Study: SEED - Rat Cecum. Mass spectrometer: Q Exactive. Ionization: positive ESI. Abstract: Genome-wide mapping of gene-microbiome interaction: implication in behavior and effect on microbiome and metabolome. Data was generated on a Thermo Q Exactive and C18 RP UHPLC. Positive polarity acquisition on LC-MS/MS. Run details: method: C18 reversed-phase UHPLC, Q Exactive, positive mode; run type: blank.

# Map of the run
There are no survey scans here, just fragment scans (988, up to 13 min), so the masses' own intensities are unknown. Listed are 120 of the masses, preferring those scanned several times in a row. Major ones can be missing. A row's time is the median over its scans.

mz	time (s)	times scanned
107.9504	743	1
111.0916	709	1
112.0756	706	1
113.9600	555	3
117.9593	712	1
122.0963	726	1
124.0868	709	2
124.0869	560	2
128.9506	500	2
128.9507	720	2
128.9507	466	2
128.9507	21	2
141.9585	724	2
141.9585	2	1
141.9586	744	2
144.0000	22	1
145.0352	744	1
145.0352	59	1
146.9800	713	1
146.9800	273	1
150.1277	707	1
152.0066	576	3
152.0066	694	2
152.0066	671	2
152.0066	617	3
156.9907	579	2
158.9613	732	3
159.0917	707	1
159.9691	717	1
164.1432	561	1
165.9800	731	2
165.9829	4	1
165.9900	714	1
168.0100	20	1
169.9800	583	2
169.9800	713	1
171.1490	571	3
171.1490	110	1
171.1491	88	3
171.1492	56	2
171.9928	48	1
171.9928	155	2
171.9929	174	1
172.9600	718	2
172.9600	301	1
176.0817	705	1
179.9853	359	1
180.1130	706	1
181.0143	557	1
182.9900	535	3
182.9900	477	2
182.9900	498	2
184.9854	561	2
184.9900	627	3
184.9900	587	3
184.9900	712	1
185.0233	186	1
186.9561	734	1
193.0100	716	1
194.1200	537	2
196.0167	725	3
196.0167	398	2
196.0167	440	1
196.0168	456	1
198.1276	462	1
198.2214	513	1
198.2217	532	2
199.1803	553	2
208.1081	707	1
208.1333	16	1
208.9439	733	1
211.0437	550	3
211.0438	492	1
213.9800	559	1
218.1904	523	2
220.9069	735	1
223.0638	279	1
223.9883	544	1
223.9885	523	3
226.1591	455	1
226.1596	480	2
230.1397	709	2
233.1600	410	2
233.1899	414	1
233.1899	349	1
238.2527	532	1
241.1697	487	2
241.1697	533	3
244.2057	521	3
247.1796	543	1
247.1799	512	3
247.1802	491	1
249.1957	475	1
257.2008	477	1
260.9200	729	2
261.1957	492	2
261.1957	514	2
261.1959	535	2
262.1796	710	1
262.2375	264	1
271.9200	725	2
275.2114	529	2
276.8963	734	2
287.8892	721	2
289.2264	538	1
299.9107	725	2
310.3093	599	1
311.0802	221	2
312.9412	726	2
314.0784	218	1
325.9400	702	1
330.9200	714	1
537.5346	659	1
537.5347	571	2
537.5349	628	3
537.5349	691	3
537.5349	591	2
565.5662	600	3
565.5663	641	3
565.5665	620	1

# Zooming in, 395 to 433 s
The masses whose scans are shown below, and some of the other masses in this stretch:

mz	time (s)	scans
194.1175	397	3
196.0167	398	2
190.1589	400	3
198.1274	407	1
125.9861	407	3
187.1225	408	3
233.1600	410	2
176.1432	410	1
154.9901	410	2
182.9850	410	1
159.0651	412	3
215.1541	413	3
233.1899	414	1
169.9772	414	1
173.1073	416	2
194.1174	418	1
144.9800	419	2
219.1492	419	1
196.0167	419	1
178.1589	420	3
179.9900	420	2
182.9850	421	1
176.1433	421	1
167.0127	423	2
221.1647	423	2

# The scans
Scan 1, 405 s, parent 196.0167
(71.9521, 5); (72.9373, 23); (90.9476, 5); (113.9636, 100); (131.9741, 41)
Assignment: Likely inorganic or metal-containing ion.

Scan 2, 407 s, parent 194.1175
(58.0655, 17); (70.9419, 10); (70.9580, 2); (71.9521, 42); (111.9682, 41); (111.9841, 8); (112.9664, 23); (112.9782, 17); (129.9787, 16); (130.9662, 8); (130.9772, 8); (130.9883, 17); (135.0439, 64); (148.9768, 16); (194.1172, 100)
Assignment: C11H16NO2+; most likely C11H16NO2 as [M]+. No structure assigned. Much of the strong signal is not assigned to this ion.

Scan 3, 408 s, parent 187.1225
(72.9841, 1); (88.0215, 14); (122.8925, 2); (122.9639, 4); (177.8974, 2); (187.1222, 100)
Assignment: Ion formula C12H15N2+; adduct and structure open. A better scan would help confirm this.

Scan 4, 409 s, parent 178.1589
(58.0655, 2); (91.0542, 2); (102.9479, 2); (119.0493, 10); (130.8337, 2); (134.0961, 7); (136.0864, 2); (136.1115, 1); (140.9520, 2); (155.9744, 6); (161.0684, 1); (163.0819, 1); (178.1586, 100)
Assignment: Ion formula probably C12H20N+.

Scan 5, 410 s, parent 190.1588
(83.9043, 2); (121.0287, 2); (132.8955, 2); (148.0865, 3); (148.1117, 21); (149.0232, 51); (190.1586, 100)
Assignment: Ion formula C13H20N+; adduct and structure open. A better scan would help confirm this.

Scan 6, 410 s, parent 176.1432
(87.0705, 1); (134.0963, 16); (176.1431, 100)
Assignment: Ion formula C12H18N+; adduct and structure open. A better scan would help confirm this.
Fragment ions: 134.0963 C9H12N+ (loss of C3H6) | 176.1431 C12H18N+ (precursor)

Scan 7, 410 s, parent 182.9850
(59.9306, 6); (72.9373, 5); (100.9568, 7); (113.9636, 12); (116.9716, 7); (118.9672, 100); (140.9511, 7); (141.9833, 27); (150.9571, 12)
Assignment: Likely inorganic or metal-containing ion.

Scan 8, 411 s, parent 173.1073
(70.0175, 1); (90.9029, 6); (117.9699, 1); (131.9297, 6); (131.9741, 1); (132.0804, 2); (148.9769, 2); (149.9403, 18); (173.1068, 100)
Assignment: Likely inorganic or metal-containing ion.

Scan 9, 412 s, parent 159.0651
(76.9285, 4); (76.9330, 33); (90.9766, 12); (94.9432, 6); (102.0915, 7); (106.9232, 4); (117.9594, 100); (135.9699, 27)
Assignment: Likely inorganic or metal-containing ion.

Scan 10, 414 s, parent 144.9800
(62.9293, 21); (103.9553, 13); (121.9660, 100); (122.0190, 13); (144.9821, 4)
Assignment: Likely inorganic or metal-containing ion.

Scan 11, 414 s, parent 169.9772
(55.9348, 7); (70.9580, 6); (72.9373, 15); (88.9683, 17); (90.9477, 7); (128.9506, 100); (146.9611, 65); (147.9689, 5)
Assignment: Likely inorganic or metal-containing ion.

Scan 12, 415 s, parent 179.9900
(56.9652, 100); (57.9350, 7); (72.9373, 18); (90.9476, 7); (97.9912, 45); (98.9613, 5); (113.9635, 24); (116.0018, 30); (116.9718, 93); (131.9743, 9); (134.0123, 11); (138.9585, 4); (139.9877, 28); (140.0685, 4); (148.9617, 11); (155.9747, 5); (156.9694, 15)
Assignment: Likely inorganic or metal-containing ion.

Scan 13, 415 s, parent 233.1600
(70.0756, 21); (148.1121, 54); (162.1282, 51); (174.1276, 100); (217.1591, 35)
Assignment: Unassigned.

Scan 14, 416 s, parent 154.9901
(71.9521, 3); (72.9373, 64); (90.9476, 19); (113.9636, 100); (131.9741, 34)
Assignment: Likely inorganic or metal-containing ion.

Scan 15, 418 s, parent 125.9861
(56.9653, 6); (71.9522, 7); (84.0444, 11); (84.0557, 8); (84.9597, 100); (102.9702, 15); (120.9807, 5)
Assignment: Probably not a sample metabolite as such: calcium adduct ion, CaC3H4NO2+.

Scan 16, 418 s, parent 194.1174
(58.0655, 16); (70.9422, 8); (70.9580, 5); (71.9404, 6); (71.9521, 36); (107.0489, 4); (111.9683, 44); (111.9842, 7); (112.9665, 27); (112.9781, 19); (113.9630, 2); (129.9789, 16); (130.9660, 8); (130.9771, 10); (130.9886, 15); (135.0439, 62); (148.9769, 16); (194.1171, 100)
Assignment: C11H16NO2+; most likely C11H16NO2 as [M]+. No structure assigned.

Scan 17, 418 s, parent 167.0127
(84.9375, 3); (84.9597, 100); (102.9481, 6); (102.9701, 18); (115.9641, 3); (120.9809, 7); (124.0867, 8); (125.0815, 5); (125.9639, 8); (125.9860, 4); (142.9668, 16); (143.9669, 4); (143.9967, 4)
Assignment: Likely inorganic or metal-containing ion.

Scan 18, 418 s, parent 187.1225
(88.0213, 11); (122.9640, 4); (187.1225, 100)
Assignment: Ion formula C12H15N2+; adduct and structure open. A better scan would help confirm this.

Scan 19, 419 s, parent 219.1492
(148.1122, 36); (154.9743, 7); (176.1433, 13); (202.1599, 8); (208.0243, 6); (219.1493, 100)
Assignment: C13H19N2O+; most likely C13H18N2O as [M+H]+. No structure assigned.
Fragment ions: 148.1122 C10H14N+ (loss of C3H5NO) | 176.1433 C12H18N+ (loss of HNCO) | 219.1493 C13H19N2O+ (precursor)

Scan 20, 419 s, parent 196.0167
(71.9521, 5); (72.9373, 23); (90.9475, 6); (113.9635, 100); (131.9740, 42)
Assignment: Likely inorganic or metal-containing ion.

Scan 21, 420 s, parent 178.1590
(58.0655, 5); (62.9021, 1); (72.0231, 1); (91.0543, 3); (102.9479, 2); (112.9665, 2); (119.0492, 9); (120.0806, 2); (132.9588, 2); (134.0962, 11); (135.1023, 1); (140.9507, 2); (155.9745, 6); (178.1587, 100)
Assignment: Ion formula probably C12H20N+.

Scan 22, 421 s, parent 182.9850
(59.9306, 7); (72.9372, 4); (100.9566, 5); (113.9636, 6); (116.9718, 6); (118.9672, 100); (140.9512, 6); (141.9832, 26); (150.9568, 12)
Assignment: Likely inorganic or metal-containing ion.

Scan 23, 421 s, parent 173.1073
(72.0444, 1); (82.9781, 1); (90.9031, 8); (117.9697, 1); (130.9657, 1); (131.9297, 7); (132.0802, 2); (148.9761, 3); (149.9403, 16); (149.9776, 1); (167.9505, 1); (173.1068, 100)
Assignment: Likely inorganic or metal-containing ion.

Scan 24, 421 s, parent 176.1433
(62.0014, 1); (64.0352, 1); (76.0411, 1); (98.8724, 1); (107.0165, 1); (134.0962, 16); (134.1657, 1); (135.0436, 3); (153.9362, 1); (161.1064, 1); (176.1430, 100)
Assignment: Ion formula C12H18N+; adduct and structure open. A better scan would help confirm this.
Fragment ions: 134.0962 C9H12N+ (loss of C3H6) | 176.1430 C12H18N+ (precursor)

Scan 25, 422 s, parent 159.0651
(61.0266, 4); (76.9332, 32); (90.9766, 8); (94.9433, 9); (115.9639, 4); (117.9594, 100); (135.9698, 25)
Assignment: Likely inorganic or metal-containing ion.

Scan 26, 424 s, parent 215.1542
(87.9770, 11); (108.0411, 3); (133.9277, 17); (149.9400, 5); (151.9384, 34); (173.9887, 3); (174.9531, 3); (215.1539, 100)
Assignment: Likely inorganic or metal-containing ion.

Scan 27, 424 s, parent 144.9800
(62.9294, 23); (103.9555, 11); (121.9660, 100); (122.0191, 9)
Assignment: Likely inorganic or metal-containing ion.

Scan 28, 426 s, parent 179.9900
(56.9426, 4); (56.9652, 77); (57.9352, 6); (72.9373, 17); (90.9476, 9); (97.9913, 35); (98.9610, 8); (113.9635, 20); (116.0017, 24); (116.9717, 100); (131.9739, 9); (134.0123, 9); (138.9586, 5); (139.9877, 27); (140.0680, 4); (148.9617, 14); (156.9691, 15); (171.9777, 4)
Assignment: Likely inorganic or metal-containing ion.

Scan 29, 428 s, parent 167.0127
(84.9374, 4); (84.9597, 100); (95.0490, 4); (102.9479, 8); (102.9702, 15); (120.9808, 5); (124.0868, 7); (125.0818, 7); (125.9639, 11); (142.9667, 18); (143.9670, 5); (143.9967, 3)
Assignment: Likely inorganic or metal-containing ion.

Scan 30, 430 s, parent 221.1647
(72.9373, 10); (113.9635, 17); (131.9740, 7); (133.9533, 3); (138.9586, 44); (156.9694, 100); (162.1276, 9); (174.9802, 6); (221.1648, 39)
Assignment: Likely inorganic or metal-containing ion.

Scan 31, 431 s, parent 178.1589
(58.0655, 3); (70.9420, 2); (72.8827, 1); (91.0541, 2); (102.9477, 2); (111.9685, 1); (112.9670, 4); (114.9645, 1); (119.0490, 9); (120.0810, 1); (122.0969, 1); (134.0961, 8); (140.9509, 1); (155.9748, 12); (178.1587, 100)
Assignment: Ion formula probably C12H20N+.

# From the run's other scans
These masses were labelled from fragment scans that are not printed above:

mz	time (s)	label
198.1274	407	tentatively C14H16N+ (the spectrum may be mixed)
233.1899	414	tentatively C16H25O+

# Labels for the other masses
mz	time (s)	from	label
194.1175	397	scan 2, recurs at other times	probably C11H16NO2 [M]+ (the spectrum may be mixed) (perhaps background, or a peak's tail)
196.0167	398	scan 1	probably an inorganic or metal-containing ion
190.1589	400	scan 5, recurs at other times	probably C13H20N+ (perhaps background, or a peak's tail)
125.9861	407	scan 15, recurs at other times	probably a calcium adduct ion (perhaps background, or a peak's tail)
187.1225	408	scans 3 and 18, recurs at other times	probably C12H15N2+ (perhaps background, or a peak's tail)
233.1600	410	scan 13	unknown
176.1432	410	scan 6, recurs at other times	probably C12H18N+ (perhaps background, or a peak's tail)
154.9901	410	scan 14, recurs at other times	probably an inorganic or metal-containing ion (perhaps background, or a peak's tail)
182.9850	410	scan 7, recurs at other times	probably an inorganic or metal-containing ion (perhaps background, or a peak's tail)
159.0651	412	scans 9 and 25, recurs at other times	probably an inorganic or metal-containing ion (perhaps background, or a peak's tail)
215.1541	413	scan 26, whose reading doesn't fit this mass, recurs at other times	unknown (perhaps background, or a peak's tail)
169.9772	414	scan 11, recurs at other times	probably an inorganic or metal-containing ion (perhaps background, or a peak's tail)
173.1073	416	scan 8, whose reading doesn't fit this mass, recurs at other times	unknown (perhaps background, or a peak's tail)
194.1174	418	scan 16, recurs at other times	probably C11H16NO2 [M]+ (perhaps background, or a peak's tail)
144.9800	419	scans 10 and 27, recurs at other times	probably an inorganic or metal-containing ion (perhaps background, or a peak's tail)
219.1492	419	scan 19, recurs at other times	probably C13H18N2O [M+H]+ (perhaps background, or a peak's tail)
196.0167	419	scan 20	probably an inorganic or metal-containing ion
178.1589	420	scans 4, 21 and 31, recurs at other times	tentatively C12H20N+ (perhaps background, or a peak's tail)
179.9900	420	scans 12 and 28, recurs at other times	probably an inorganic or metal-containing ion (perhaps background, or a peak's tail)
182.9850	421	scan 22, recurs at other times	probably an inorganic or metal-containing ion (perhaps background, or a peak's tail)
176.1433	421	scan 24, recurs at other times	probably C12H18N+ (perhaps background, or a peak's tail)
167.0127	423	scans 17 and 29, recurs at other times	probably an inorganic or metal-containing ion (perhaps background, or a peak's tail)
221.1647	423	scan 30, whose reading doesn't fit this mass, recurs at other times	unknown (perhaps background, or a peak's tail)